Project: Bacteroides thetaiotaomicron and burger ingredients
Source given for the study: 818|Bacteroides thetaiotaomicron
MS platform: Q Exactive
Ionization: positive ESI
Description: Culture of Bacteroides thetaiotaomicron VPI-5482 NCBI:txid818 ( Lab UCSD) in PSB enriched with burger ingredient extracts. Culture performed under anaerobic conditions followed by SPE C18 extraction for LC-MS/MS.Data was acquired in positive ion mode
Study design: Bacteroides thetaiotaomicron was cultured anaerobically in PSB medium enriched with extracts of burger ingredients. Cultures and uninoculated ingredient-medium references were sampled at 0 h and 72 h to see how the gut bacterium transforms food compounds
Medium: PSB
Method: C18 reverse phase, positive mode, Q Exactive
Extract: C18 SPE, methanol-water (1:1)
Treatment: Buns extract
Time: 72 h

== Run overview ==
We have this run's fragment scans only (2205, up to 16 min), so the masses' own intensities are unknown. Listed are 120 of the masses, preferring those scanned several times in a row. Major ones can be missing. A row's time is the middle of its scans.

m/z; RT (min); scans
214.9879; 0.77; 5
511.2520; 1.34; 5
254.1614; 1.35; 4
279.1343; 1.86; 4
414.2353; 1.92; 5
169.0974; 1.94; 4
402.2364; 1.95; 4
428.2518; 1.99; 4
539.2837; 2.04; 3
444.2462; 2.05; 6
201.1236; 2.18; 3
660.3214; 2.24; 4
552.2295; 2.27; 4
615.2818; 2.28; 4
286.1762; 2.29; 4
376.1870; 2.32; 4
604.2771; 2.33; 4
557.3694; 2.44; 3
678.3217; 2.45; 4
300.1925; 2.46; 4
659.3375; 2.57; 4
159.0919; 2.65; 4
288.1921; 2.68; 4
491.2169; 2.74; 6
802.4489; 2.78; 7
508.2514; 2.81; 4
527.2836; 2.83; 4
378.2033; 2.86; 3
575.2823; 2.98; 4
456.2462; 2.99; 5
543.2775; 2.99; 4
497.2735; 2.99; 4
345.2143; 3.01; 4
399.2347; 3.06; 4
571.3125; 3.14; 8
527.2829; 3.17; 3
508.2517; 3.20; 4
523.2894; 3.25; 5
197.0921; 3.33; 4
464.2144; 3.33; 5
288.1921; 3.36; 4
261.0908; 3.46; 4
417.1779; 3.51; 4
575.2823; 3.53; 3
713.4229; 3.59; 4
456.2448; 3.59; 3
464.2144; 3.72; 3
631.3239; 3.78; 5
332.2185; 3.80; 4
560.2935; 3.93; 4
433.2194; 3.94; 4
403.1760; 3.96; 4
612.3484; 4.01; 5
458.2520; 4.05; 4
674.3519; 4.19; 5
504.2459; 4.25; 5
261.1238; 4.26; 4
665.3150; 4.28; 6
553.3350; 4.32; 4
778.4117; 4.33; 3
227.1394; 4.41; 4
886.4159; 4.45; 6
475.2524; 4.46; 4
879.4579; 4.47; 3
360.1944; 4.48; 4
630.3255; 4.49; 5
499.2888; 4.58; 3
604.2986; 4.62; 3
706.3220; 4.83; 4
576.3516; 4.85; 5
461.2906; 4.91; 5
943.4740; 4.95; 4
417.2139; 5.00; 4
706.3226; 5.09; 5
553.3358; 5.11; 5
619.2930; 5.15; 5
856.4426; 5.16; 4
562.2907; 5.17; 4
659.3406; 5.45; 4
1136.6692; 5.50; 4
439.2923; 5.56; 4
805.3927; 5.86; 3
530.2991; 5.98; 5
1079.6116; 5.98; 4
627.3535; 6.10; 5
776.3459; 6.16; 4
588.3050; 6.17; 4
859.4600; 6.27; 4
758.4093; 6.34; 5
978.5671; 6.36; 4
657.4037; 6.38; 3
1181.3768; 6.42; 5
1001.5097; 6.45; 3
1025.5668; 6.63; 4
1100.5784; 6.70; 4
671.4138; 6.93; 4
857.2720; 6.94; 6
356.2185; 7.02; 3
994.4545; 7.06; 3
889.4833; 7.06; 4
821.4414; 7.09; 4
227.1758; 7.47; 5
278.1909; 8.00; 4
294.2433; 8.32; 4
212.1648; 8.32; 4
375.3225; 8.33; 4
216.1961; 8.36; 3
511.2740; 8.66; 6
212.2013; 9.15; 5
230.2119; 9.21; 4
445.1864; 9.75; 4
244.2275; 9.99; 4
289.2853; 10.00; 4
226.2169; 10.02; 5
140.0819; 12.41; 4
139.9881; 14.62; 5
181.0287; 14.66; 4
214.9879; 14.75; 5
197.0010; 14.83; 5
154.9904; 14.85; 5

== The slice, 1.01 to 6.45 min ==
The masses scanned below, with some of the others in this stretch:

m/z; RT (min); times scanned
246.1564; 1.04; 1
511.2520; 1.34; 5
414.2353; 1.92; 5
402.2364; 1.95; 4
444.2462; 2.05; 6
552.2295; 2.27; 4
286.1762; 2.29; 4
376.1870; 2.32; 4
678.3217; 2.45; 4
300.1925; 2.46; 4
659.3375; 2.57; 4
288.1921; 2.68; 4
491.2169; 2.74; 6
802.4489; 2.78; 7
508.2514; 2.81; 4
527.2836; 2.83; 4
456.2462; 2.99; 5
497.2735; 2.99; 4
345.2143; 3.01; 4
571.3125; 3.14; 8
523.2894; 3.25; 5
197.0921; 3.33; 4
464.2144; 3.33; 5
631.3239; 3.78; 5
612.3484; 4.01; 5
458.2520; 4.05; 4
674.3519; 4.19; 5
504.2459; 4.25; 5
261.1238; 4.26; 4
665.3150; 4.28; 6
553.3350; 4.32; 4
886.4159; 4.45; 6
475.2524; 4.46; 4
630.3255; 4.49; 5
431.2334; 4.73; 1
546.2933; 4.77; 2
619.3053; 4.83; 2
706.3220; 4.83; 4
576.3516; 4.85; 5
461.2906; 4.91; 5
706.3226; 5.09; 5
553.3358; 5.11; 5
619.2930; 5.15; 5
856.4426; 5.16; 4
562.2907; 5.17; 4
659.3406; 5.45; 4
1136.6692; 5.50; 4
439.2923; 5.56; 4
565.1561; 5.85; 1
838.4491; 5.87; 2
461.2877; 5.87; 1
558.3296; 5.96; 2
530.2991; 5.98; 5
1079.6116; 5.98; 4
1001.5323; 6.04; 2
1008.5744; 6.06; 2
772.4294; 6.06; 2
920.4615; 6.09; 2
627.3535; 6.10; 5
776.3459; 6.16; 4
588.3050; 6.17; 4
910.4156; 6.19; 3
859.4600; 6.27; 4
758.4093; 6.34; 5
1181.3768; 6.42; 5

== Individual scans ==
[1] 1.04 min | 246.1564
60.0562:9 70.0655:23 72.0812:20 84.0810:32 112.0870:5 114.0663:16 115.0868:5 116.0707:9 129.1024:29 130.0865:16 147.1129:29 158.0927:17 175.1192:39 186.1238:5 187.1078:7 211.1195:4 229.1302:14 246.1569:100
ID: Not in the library, but it fragments like Valylarginine (CC(C)C(N)C(=O)NC(CCCN=C(N)N)C(=O)O) offset by -28.0313 = -C2H4. Ion C9H20N5O3+, neutral C9H19N5O3. The formula is firmer than the structure.
Assigned peaks: m/z 70.0655 C4H8N+; m/z 72.0812 C4H10N+; m/z 84.0810 C5H10N+; m/z 112.0870 C5H10N3+; m/z 114.0663 C4H8N3O+; m/z 115.0868 C5H11N2O+; m/z 116.0707 C5H10NO2+; m/z 129.1024 C6H13N2O+; m/z 158.0927 C6H12N3O2+; m/z 175.1192 C6H15N4O2+; m/z 186.1238 C8H16N3O2+; m/z 187.1078 C8H15N2O3+; m/z 211.1195 C9H15N4O2+; m/z 229.1302 C9H17N4O3+; m/z 246.1569 precursor

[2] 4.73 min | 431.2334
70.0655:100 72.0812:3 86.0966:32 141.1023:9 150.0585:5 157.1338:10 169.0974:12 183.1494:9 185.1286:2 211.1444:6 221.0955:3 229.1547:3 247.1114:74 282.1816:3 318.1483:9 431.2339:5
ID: Ion C19H35N4O5S+, likely [M+H]+ of C19H34N4O5S; structure open. Estimated probability 0.80. Likely class: Polypeptides.
Assigned peaks: m/z 70.0655 C4H8N+; m/z 86.0966 C5H12N+; m/z 141.1023 C7H13N2O+; m/z 150.0585 C5H12NO2S+; m/z 157.1338 C8H17N2O+; m/z 169.0974 C8H13N2O2+; m/z 183.1494 C10H19N2O+; m/z 211.1444 C11H19N2O2+; m/z 247.1114 C10H19N2O3S+; m/z 318.1483 C13H24N3O4S+; m/z 431.2339 precursor

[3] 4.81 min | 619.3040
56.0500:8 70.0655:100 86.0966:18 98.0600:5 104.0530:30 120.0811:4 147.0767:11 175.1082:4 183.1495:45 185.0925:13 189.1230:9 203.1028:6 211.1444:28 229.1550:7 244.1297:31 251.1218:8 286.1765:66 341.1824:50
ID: Fragments with one fitting formula: 147.0767 C5H11N2O3+, 98.0600 C5H8NO+, 86.0966 C5H12N+, 70.0655 C4H8N+, 56.0500 C3H6N+. Possible markers: 86.0966 (leucine or isoleucine immonium), 70.0655 (proline immonium). No formula scored well. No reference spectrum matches.

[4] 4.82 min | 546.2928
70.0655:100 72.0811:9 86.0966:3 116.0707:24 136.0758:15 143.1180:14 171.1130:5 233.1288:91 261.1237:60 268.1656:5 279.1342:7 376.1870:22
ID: [M+H]+ of C27H39N5O7; a weak lead is CC(N)C(=O)NC(C(=O)N1CCCC1C(=O)NC(Cc1ccc(O)cc1)C(=O)N1CCCC1C(=O)O)C(C)C or something close to it. Estimated probability 0.58. Likely class: Polypeptides.
Assigned peaks: m/z 70.0655 C4H8N+; m/z 72.0811 C4H10N+; m/z 116.0707 C5H10NO2+; m/z 136.0758 C8H10NO+; m/z 143.1180 C7H15N2O+; m/z 171.1130 C8H15N2O2+; m/z 233.1288 C13H17N2O2+; m/z 261.1237 C14H17N2O3+; m/z 268.1656 C13H22N3O3+; m/z 279.1342 C14H19N2O4+; m/z 376.1870 C19H26N3O5+

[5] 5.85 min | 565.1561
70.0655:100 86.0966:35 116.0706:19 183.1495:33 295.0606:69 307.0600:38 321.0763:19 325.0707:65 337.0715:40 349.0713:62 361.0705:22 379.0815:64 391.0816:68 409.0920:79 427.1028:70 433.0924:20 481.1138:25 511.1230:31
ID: Neutral losses: 3 H2O to 511.1230. Fragments with one fitting formula: 116.0706 C5H10NO2+, 86.0966 C5H12N+, 70.0655 C4H8N+. Possible markers: 86.0966 (leucine or isoleucine immonium), 70.0655 (proline immonium). Formula candidates: C27H25N4O10+ 0.09. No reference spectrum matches.

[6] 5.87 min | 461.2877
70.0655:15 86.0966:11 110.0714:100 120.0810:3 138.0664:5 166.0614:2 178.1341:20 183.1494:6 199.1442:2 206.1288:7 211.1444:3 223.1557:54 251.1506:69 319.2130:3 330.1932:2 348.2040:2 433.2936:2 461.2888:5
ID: Fragments with one fitting formula: 138.0664 C6H8N3O+, 110.0714 C5H8N3+, 86.0966 C5H12N+, 70.0655 C4H8N+. Possible markers: 110.0714 (histidine immonium), 70.0655 (proline immonium). Formula candidates: C23H37N6O4+ 0.26. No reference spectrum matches.

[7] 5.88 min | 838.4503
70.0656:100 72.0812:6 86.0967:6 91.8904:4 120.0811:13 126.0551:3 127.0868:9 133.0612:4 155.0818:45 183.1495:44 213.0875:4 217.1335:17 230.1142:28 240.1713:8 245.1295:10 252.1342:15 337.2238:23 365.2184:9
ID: [M+H]+ of C41H59N9O10; a weak lead is CCC(C)C(NC(=O)C1CCCN1C(=O)CNC(=O)C1CCCN1C(=O)C(Cc1ccccc1)NC(=O)C1CCCN1)C(=O)N1CCCC1C(=O)NC(CC(N)=O)C(=O)O or something close to it. Estimated probability 0.51. Likely class: Peptidomimetics.
Assigned peaks: m/z 70.0656 C4H8N+; m/z 72.0812 C4H10N+; m/z 86.0967 C5H12N+; m/z 120.0811 C8H10N+; m/z 127.0868 C6H11N2O+; m/z 133.0612 C4H9N2O3+; m/z 155.0818 C7H11N2O2+; m/z 183.1495 C10H19N2O+; m/z 213.0875 C9H13N2O4+; m/z 217.1335 C13H17N2O+; m/z 230.1142 C9H16N3O4+; m/z 240.1713 C12H22N3O2+; m/z 245.1295 C14H17N2O2+; m/z 252.1342 C12H18N3O3+
Candidates for C41H59N9O10 [M+H]+, with the chance of each: 0.42 CCC(C)C(NC(=O)C1CCCN1C(=O)CNC(=O)C1CCCN1C(=O)C(Cc1ccccc1)NC(=O)C1CCCN1)C(=O)N1CCCC1C(=O)NC(CC(N)=O)C(=O)O; 0.03 CC(C)CC(NC(=O)C1CCCN1C(=O)CNC(=O)C1CCCN1C(=O)C(Cc1ccccc1)NC(=O)C1CCCN1)C(=O)N1CCCC1C(=O)NC(CC(N)=O)C(=O)O (in silico); 0.55 none of these

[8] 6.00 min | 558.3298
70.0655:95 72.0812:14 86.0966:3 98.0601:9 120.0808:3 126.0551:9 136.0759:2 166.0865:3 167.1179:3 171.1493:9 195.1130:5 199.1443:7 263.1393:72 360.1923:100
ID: [M+H]+ of C29H43N5O6; probably CC(C)C(N)C(=O)NC(C(=O)N1CCCC1C(=O)N1CCCC1C(=O)NC(Cc1ccccc1)C(=O)O)C(C)C or a near isomer. Estimated probability 0.77. Likely class: Polypeptides.
Assigned peaks: m/z 70.0655 C4H8N+; m/z 72.0812 C4H10N+; m/z 98.0601 C5H8NO+; m/z 126.0551 C6H8NO2+; m/z 171.1493 C9H19N2O+; m/z 195.1130 C10H15N2O2+; m/z 199.1443 C10H19N2O2+; m/z 263.1393 C14H19N2O3+; m/z 360.1923 C19H26N3O4+

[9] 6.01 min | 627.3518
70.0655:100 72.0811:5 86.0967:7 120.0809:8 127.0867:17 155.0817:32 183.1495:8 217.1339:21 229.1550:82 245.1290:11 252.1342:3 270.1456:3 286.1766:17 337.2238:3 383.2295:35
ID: [M+H]+ of C32H46N6O7; probably Isoleucine, L-prolyl-phenylalanyl-prolylglycyl-prolyl-, CCC(C)C(NC(=O)C1CCCN1C(=O)CNC(=O)C1CCCN1C(=O)C(Cc1ccccc1)NC(=O)C1CCCN1)C(=O)O or a near isomer. Estimated probability 0.74. Likely class: Polypeptides.
Assigned peaks: m/z 70.0655 C4H8N+; m/z 72.0811 C4H10N+; m/z 86.0967 C5H12N+; m/z 120.0809 C8H10N+; m/z 127.0867 C6H11N2O+; m/z 155.0817 C7H11N2O2+; m/z 183.1495 C10H19N2O+; m/z 217.1339 C13H17N2O+; m/z 229.1550 C11H21N2O3+; m/z 245.1290 C14H17N2O2+; m/z 286.1766 C13H24N3O4+; m/z 383.2295 C18H31N4O5+

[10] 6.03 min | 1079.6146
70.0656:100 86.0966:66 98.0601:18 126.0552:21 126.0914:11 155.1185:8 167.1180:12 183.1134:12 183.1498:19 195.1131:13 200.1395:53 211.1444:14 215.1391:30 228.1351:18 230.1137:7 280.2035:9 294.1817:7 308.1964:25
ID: [M+H]+ of C49H82N12O15; a weak lead is CCC(C)C(NC(=O)C(N)CC(N)=O)C(=O)N1CCCC1C(=O)N1CCCC1C(=O)NC(CC(C)C)C(=O)NC(C(=O)NC(CCC(N)=O)C(=O)NC(C(=O)N1CCCC1C(=O)NC(C(=O)O)C(C)C)C(C)O)C(C)O or something close to it. Estimated probability 0.52.
Assigned peaks: m/z 70.0656 C4H8N+; m/z 86.0966 C5H12N+; m/z 98.0601 C5H8NO+; m/z 126.0552 C6H8NO2+; m/z 126.0914 C7H12NO+; m/z 155.1185 C8H15N2O+; m/z 167.1180 C9H15N2O+; m/z 183.1134 C9H15N2O2+; m/z 183.1498 C10H19N2O+; m/z 195.1131 C10H15N2O2+; m/z 200.1395 C9H18N3O2+; m/z 211.1444 C11H19N2O2+; m/z 215.1391 C10H19N2O3+; m/z 228.1351 C10H18N3O3+; m/z 230.1137 C9H16N3O4+; m/z 294.1817 C15H24N3O3+; m/z 308.1964 C16H26N3O3+
Candidates for C49H82N12O15 [M+H]+, with the chance of each: 0.25 CCC(C)C(NC(=O)C(N)CC(N)=O)C(=O)N1CCCC1C(=O)N1CCCC1C(=O)NC(CC(C)C)C(=O)NC(C(=O)NC(CCC(N)=O)C(=O)NC(C(=O)N1CCCC1C(=O)NC(C(=O)O)C(C)C)C(C)O)C(C)O; 0.75 none of these

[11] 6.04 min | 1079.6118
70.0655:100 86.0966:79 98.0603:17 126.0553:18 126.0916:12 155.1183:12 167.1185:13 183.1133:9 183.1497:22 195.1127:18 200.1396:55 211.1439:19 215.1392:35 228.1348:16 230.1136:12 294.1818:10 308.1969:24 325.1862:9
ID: [M+H]+ of C49H82N12O15; a weak lead is CCC(C)C(NC(=O)C(N)CC(N)=O)C(=O)N1CCCC1C(=O)N1CCCC1C(=O)NC(CC(C)C)C(=O)NC(C(=O)NC(CCC(N)=O)C(=O)NC(C(=O)N1CCCC1C(=O)NC(C(=O)O)C(C)C)C(C)O)C(C)O or something close to it. Estimated probability 0.52.
Assigned peaks: m/z 70.0655 C4H8N+; m/z 86.0966 C5H12N+; m/z 98.0603 C5H8NO+; m/z 126.0553 C6H8NO2+; m/z 126.0916 C7H12NO+; m/z 155.1183 C8H15N2O+; m/z 167.1185 C9H15N2O+; m/z 183.1133 C9H15N2O2+; m/z 183.1497 C10H19N2O+; m/z 195.1127 C10H15N2O2+; m/z 200.1396 C9H18N3O2+; m/z 211.1439 C11H19N2O2+; m/z 215.1392 C10H19N2O3+; m/z 228.1348 C10H18N3O3+; m/z 230.1136 C9H16N3O4+; m/z 294.1818 C15H24N3O3+; m/z 308.1969 C16H26N3O3+
Candidates for C49H82N12O15 [M+H]+, with the chance of each: 0.25 CCC(C)C(NC(=O)C(N)CC(N)=O)C(=O)N1CCCC1C(=O)N1CCCC1C(=O)NC(CC(C)C)C(=O)NC(C(=O)NC(CCC(N)=O)C(=O)NC(C(=O)N1CCCC1C(=O)NC(C(=O)O)C(C)C)C(C)O)C(C)O; 0.75 none of these

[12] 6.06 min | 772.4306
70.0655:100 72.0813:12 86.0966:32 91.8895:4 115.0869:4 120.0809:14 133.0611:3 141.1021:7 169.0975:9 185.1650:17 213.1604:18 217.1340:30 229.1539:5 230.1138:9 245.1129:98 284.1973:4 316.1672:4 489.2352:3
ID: Fragments with one fitting formula: 169.0975 C8H13N2O2+, 141.1021 C7H13N2O+, 120.0809 C8H10N+, 86.0966 C5H12N+, 72.0813 C4H10N+, 70.0655 C4H8N+. Possible markers: 86.0966 (leucine or isoleucine immonium), 70.0655 (proline immonium). No formula scored well. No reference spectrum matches.

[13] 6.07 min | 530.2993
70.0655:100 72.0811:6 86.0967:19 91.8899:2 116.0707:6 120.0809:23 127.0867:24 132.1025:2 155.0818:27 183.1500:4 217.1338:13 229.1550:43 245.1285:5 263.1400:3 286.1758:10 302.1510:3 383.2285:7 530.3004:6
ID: [M+H]+ of C27H39N5O6; a weak lead is CCC(C)C(NC(=O)C1CCCN1C(=O)CNC(=O)C1CCCN1C(=O)C(N)Cc1ccccc1)C(=O)O or something close to it. Estimated probability 0.53. Likely class: Polypeptides.
Assigned peaks: m/z 70.0655 C4H8N+; m/z 72.0811 C4H10N+; m/z 86.0967 C5H12N+; m/z 116.0707 C5H10NO2+; m/z 120.0809 C8H10N+; m/z 127.0867 C6H11N2O+; m/z 155.0818 C7H11N2O2+; m/z 183.1500 C10H19N2O+; m/z 217.1338 C13H17N2O+; m/z 229.1550 C11H21N2O3+; m/z 245.1285 C14H17N2O2+; m/z 286.1758 C13H24N3O4+; m/z 383.2285 C18H31N4O5+; m/z 530.3004 precursor
Candidates for C27H39N5O6 [M+H]+, with the chance of each: 0.40 CCC(C)C(NC(=O)C1CCCN1C(=O)CNC(=O)C1CCCN1C(=O)C(N)Cc1ccccc1)C(=O)O; 0.04 CC(C)CC(NC(=O)C1CCCN1C(=O)CNC(=O)C1CCCN1C(=O)C(N)Cc1ccccc1)C(=O)O (in silico); 0.56 none of these

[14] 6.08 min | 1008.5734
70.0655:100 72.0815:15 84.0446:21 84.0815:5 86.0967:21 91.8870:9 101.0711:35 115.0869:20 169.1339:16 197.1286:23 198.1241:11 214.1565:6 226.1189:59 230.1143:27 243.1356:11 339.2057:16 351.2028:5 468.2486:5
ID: Ion C46H78N11O14+, likely [M+H]+ of C46H77N11O14; structure open. Estimated probability 0.88.
Assigned peaks: m/z 70.0655 C4H8N+; m/z 72.0815 C4H10N+; m/z 84.0446 C4H6NO+; m/z 84.0815 C5H10N+; m/z 86.0967 C5H12N+; m/z 101.0711 C4H9N2O+; m/z 115.0869 C5H11N2O+; m/z 169.1339 C9H17N2O+; m/z 197.1286 C10H17N2O2+; m/z 198.1241 C9H16N3O2+; m/z 226.1189 C10H16N3O3+; m/z 243.1356 C12H15N6+
Candidates for C46H77N11O14 [M+H]+, with the chance of each: 0.27 CCC(C)C(NC(=O)C(CCC(=O)O)NC(=O)C(CC(C)C)NC(=O)C(CCC(N)=O)NC(=O)C1CCCN1C(=O)C(N)C(C)C)C(=O)NC(C(=O)N1CCCC1C(=O)NC(CC(N)=O)C(=O)O)C(C)C; 0.73 none of these

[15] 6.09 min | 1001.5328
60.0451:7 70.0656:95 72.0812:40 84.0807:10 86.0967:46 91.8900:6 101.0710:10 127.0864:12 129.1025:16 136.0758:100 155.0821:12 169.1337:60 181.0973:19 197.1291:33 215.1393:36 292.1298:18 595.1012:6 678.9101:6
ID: [M+H]+ of C47H72N10O14; probably CC(C)CC(NC(=O)C(NC(=O)C1CCCN1C(=O)C(CCC(=O)O)NC(=O)C(CCC(N)=O)NC(=O)C(N)Cc1ccc(O)cc1)C(C)C)C(=O)NCC(=O)N1CCCC1C(=O)NC(C(=O)O)C(C)C or a near isomer. Estimated probability 0.71. Likely class: Carboxylic acids and derivatives.
Assigned peaks: m/z 60.0451 C2H6NO+; m/z 70.0656 C4H8N+; m/z 72.0812 C4H10N+; m/z 84.0807 C5H10N+; m/z 86.0967 C5H12N+; m/z 101.0710 C4H9N2O+; m/z 127.0864 C6H11N2O+; m/z 129.1025 C6H13N2O+; m/z 136.0758 C8H10NO+; m/z 155.0821 C7H11N2O2+; m/z 169.1337 C9H17N2O+; m/z 181.0973 C9H13N2O2+; m/z 197.1291 C10H17N2O2+; m/z 215.1393 C10H19N2O3+; m/z 595.1012 C20H19N8O14+

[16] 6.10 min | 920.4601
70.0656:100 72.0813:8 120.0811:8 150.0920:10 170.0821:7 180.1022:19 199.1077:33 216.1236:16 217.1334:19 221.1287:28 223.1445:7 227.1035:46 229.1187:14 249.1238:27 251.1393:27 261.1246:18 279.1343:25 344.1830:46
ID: Fragments with one fitting formula: 150.0920 C9H12NO+, 120.0811 C8H10N+, 72.0813 C4H10N+, 70.0656 C4H8N+. Possible markers: 70.0656 (proline immonium). No formula scored well. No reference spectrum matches.

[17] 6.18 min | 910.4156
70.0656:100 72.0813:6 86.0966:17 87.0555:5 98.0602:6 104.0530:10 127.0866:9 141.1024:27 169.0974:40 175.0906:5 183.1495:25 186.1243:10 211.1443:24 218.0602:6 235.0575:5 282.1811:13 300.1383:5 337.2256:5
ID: Fragments with one fitting formula: 169.0974 C8H13N2O2+, 141.1024 C7H13N2O+, 127.0866 C6H11N2O+, 98.0602 C5H8NO+, 87.0555 C3H7N2O+, 86.0966 C5H12N+, 72.0813 C4H10N+, 70.0656 C4H8N+. Possible markers: 86.0966 (leucine or isoleucine immonium), 70.0656 (proline immonium). No formula scored well. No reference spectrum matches.

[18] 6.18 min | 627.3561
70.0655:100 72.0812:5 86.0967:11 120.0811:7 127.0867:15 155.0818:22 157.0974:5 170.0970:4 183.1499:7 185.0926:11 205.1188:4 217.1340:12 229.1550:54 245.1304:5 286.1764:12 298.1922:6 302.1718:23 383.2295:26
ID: Fragments with one fitting formula: 157.0974 C7H13N2O2+, 155.0818 C7H11N2O2+, 127.0867 C6H11N2O+, 120.0811 C8H10N+, 86.0967 C5H12N+, 70.0655 C4H8N+. Possible markers: 70.0655 (proline immonium). No formula scored well. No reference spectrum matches.

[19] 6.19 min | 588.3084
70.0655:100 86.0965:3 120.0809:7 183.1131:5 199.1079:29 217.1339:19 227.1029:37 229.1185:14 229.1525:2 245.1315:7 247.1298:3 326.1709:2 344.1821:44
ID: Fragments with one fitting formula: 120.0809 C8H10N+, 70.0655 C4H8N+. Possible markers: 70.0655 (proline immonium). Formula candidates: C34H42N3O6+ 0.09. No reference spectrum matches.

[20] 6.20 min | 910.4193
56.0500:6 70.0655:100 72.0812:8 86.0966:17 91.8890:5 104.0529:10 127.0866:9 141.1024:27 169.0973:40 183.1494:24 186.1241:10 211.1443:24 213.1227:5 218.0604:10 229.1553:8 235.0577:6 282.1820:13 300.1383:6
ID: Fragments with one fitting formula: 169.0973 C8H13N2O2+, 141.1024 C7H13N2O+, 127.0866 C6H11N2O+, 86.0966 C5H12N+, 72.0812 C4H10N+, 70.0655 C4H8N+, 56.0500 C3H6N+. Possible markers: 86.0966 (leucine or isoleucine immonium), 70.0655 (proline immonium). No formula scored well. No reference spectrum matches.

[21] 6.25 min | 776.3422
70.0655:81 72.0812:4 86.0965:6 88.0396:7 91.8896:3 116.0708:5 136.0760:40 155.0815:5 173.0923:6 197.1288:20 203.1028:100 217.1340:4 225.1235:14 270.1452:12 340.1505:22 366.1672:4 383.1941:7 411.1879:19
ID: Fragments with one fitting formula: 173.0923 C7H13N2O3+, 136.0760 C8H10NO+, 88.0396 C3H6NO2+, 86.0965 C5H12N+, 70.0655 C4H8N+. Possible markers: 136.0760 (tyrosine immonium), 70.0655 (proline immonium). No formula scored well. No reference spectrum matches.

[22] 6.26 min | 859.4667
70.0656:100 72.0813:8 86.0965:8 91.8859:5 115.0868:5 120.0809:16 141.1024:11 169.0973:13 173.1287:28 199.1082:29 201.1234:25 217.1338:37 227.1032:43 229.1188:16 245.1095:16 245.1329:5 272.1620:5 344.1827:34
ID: Fragments with one fitting formula: 173.1287 C8H17N2O2+, 169.0973 C8H13N2O2+, 141.1024 C7H13N2O+, 120.0809 C8H10N+, 86.0965 C5H12N+, 72.0813 C4H10N+, 70.0656 C4H8N+. Possible markers: 120.0809 (phenylalanine immonium), 70.0656 (proline immonium). No formula scored well. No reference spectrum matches.

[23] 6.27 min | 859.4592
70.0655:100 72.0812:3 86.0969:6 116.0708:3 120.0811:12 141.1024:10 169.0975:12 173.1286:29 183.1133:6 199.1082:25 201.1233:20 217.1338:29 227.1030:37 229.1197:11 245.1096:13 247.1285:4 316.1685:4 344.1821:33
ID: Best ion formula, uncertain: C41H63N8O12+. Estimated probability 0.84.
Assigned peaks: m/z 70.0655 C4H8N+; m/z 86.0969 C5H12N+; m/z 120.0811 C8H10N+; m/z 141.1024 C7H13N2O+; m/z 169.0975 C8H13N2O2+; m/z 173.1286 C8H17N2O2+; m/z 183.1133 C9H15N2O2+; m/z 199.1082 C9H15N2O3+; m/z 201.1233 C9H17N2O3+; m/z 217.1338 C13H17N2O+; m/z 227.1030 C10H15N2O4+; m/z 229.1197 C11H13N6+; m/z 245.1096 C5H17N4O7+

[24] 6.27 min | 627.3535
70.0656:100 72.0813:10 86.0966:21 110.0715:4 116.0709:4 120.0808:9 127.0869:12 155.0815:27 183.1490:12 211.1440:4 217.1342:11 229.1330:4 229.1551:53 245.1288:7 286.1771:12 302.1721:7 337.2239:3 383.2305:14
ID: [M+H]+ of C32H46N6O7; probably Isoleucine, L-prolyl-phenylalanyl-prolylglycyl-prolyl-, CCC(C)C(NC(=O)C1CCCN1C(=O)CNC(=O)C1CCCN1C(=O)C(Cc1ccccc1)NC(=O)C1CCCN1)C(=O)O or a near isomer. Estimated probability 0.73. Likely class: Polypeptides.
Assigned peaks: m/z 70.0656 C4H8N+; m/z 72.0813 C4H10N+; m/z 86.0966 C5H12N+; m/z 116.0709 C5H10NO2+; m/z 120.0808 C8H10N+; m/z 127.0869 C6H11N2O+; m/z 155.0815 C7H11N2O2+; m/z 183.1490 C10H19N2O+; m/z 217.1342 C13H17N2O+; m/z 229.1551 C11H21N2O3+; m/z 245.1288 C14H17N2O2+; m/z 286.1771 C13H24N3O4+; m/z 302.1721 C13H24N3O5+

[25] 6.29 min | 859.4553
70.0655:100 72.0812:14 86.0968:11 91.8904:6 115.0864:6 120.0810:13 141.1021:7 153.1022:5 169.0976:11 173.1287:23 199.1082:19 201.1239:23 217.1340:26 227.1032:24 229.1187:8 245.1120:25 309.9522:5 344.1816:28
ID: Ion C41H63N8O12+, likely [M+H]+ of C41H62N8O12; structure open. Estimated probability 0.82.
Assigned peaks: m/z 70.0655 C4H8N+; m/z 72.0812 C4H10N+; m/z 86.0968 C5H12N+; m/z 115.0864 C5H11N2O+; m/z 120.0810 C8H10N+; m/z 141.1021 C7H13N2O+; m/z 153.1022 C8H13N2O+; m/z 169.0976 C8H13N2O2+; m/z 173.1287 C8H17N2O2+; m/z 199.1082 C9H15N2O3+; m/z 201.1239 C9H17N2O3+; m/z 217.1340 C13H17N2O+; m/z 227.1032 C10H15N2O4+; m/z 229.1187 C10H17N2O4+; m/z 245.1120 C8H15N5O4+•; m/z 344.1816 C15H26N3O6+

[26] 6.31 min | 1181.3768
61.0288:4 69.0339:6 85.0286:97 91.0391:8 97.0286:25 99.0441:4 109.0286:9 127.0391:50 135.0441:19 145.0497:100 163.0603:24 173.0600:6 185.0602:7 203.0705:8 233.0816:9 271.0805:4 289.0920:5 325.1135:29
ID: Fragments with one fitting formula: 163.0603 C6H11O5+, 145.0497 C6H9O4+, 127.0391 C6H7O3+, 109.0286 C6H5O2+, 97.0286 C5H5O2+, 91.0391 C3H7O3+, 85.0286 C4H5O2+, 69.0339 C4H5O+. Possible markers: 163.0603 (hexose oxonium). No formula scored well. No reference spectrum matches.

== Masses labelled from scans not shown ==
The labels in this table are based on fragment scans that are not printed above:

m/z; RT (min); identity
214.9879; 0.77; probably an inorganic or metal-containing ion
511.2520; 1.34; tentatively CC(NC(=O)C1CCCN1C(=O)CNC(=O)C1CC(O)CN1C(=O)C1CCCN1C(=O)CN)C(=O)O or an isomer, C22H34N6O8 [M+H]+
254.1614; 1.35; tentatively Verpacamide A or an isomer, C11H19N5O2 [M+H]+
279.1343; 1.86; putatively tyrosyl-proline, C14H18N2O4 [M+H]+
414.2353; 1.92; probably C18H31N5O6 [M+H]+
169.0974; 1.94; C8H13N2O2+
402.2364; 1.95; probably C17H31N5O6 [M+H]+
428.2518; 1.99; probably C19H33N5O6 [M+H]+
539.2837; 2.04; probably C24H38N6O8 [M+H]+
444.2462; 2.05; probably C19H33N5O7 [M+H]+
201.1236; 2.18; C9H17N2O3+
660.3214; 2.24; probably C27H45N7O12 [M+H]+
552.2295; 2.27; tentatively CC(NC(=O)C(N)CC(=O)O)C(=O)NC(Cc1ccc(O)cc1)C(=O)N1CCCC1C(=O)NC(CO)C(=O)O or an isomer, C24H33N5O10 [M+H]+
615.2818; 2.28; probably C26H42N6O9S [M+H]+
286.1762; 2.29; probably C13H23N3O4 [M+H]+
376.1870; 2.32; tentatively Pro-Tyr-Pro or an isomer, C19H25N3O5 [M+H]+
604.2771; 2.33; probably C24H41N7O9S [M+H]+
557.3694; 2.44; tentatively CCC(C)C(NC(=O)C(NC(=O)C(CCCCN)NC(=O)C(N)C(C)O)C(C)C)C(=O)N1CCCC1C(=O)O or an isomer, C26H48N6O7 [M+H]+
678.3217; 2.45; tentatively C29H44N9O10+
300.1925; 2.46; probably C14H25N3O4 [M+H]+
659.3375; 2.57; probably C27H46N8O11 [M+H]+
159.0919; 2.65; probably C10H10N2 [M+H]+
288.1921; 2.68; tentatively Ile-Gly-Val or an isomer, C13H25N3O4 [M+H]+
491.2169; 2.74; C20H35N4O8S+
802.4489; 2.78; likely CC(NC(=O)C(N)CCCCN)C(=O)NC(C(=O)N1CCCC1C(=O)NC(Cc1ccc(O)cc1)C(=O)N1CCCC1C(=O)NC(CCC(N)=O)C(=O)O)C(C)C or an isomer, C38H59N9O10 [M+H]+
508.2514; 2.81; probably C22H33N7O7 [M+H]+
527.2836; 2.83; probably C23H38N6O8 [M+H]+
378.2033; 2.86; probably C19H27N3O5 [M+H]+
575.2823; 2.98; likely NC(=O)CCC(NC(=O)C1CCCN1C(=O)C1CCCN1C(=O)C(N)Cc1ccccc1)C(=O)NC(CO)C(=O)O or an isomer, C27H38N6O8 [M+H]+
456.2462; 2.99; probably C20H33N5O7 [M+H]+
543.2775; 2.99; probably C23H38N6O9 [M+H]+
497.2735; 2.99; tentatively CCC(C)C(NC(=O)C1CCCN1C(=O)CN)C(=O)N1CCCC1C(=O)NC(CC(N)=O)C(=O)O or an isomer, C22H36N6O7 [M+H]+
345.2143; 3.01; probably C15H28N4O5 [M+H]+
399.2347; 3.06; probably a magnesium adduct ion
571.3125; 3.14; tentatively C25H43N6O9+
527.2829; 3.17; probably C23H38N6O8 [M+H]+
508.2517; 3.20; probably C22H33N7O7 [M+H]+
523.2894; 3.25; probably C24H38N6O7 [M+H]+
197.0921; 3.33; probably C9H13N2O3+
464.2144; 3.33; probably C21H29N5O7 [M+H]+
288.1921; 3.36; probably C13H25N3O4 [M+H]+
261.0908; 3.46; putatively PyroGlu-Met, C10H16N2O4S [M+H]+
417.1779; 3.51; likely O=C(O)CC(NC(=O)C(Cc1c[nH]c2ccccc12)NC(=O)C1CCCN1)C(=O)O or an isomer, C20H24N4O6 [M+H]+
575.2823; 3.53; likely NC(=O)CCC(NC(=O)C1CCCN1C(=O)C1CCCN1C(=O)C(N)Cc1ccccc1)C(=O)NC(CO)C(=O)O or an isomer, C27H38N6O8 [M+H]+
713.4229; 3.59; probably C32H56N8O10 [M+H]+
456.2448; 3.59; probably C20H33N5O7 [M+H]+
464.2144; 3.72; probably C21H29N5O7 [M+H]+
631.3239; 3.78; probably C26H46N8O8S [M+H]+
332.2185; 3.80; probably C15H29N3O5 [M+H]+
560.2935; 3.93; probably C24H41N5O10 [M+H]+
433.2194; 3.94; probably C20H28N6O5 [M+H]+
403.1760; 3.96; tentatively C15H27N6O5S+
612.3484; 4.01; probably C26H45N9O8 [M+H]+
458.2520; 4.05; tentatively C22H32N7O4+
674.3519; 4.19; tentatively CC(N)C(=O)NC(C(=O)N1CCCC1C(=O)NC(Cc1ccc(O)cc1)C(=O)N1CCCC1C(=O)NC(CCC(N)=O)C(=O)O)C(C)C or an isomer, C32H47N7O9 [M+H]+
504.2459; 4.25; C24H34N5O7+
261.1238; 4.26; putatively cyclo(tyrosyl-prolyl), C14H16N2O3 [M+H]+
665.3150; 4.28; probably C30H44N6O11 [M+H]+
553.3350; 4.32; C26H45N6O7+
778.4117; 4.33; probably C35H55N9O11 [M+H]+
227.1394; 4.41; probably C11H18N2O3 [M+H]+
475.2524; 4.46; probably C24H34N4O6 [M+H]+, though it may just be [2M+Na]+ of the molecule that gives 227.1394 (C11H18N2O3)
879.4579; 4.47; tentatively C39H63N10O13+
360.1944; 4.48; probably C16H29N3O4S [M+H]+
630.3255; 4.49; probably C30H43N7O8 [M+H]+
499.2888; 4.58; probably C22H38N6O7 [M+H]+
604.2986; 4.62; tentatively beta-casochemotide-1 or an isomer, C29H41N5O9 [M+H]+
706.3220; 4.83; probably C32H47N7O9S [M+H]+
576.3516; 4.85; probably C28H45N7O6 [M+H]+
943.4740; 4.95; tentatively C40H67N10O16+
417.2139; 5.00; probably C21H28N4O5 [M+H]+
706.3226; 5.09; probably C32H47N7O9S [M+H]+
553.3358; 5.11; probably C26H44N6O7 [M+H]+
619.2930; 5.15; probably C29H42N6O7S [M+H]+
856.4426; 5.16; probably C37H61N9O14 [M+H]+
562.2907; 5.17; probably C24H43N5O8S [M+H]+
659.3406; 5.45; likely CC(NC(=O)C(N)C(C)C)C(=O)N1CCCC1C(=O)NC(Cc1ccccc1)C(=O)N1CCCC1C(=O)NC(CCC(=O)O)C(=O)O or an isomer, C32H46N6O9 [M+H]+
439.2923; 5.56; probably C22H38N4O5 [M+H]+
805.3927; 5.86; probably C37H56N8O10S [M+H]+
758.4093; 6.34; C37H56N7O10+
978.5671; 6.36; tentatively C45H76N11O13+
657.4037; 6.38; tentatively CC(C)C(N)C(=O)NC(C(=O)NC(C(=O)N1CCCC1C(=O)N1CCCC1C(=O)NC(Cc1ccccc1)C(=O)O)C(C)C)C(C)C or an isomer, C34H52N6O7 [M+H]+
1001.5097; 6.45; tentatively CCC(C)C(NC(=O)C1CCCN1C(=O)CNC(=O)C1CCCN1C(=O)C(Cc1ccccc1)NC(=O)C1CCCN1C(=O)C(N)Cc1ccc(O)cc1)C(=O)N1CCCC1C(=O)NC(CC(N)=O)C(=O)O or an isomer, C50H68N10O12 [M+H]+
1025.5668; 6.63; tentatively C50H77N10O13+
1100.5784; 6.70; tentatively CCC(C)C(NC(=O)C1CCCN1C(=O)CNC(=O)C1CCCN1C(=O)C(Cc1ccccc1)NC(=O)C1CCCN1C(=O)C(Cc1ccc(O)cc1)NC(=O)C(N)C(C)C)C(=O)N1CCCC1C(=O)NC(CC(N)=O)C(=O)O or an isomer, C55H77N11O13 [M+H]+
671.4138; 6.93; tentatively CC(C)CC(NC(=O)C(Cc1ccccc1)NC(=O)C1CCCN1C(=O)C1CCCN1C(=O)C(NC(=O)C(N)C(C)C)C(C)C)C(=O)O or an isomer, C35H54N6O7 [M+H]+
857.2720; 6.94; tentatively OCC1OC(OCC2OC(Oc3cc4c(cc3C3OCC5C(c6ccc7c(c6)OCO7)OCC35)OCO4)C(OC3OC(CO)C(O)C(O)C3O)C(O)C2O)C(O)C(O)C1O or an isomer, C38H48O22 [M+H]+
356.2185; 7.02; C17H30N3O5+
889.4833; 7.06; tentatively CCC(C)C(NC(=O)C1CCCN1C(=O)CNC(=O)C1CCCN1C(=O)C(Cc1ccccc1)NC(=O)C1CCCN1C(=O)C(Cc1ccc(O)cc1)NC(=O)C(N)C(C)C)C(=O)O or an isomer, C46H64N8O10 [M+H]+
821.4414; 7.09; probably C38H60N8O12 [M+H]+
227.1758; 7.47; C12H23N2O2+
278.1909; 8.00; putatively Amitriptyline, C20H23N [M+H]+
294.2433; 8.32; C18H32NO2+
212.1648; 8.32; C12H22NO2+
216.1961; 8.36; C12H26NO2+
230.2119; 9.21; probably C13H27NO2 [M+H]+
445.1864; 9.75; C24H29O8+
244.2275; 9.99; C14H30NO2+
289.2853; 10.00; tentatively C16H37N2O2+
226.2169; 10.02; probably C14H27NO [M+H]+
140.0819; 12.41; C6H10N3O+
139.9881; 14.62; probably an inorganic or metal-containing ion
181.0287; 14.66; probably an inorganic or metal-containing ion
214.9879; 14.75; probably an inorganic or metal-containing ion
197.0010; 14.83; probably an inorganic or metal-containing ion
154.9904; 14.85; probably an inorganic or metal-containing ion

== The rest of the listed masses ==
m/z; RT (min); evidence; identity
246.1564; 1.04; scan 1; C9H20N5O3+
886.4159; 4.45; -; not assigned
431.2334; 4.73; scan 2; probably C19H34N4O5S [M+H]+
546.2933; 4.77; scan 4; tentatively CC(N)C(=O)NC(C(=O)N1CCCC1C(=O)NC(Cc1ccc(O)cc1)C(=O)N1CCCC1C(=O)O)C(C)C or an isomer, C27H39N5O7 [M+H]+
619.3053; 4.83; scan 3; not assigned
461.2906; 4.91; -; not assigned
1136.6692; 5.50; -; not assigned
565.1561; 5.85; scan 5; not assigned
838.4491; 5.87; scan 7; tentatively CCC(C)C(NC(=O)C1CCCN1C(=O)CNC(=O)C1CCCN1C(=O)C(Cc1ccccc1)NC(=O)C1CCCN1)C(=O)N1CCCC1C(=O)NC(CC(N)=O)C(=O)O or an isomer, C41H59N9O10 [M+H]+
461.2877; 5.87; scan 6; not assigned
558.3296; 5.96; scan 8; likely CC(C)C(N)C(=O)NC(C(=O)N1CCCC1C(=O)N1CCCC1C(=O)NC(Cc1ccccc1)C(=O)O)C(C)C or an isomer, C29H43N5O6 [M+H]+
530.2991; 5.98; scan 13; tentatively CCC(C)C(NC(=O)C1CCCN1C(=O)CNC(=O)C1CCCN1C(=O)C(N)Cc1ccccc1)C(=O)O or an isomer, C27H39N5O6 [M+H]+
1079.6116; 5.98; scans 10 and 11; tentatively CCC(C)C(NC(=O)C(N)CC(N)=O)C(=O)N1CCCC1C(=O)N1CCCC1C(=O)NC(CC(C)C)C(=O)NC(C(=O)NC(CCC(N)=O)C(=O)NC(C(=O)N1CCCC1C(=O)NC(C(=O)O)C(C)C)C(C)O)C(C)O or an isomer, C49H82N12O15 [M+H]+
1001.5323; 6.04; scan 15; likely CC(C)CC(NC(=O)C(NC(=O)C1CCCN1C(=O)C(CCC(=O)O)NC(=O)C(CCC(N)=O)NC(=O)C(N)Cc1ccc(O)cc1)C(C)C)C(=O)NCC(=O)N1CCCC1C(=O)NC(C(=O)O)C(C)C or an isomer, C47H72N10O14 [M+H]+
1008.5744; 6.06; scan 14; probably C46H77N11O14 [M+H]+
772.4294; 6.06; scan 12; not assigned
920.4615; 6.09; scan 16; not assigned
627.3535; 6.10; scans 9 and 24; likely Isoleucine, L-prolyl-phenylalanyl-prolylglycyl-prolyl- or an isomer, C32H46N6O7 [M+H]+
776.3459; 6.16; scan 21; not assigned
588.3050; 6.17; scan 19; not assigned
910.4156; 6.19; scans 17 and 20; not assigned
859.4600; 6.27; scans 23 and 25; probably C41H62N8O12 [M+H]+
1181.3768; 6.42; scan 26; not assigned
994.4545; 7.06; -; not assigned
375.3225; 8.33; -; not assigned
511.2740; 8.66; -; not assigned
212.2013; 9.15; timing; probably [M+H-H2O]+ of the molecule that gives 230.2119 (C13H27NO2)

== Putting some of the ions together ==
- At 9.21 min, 2 masses probably come from one molecule, C13H27NO2: 230.2119 [M+H]+ and 212.2013 [M+H-H2O]+.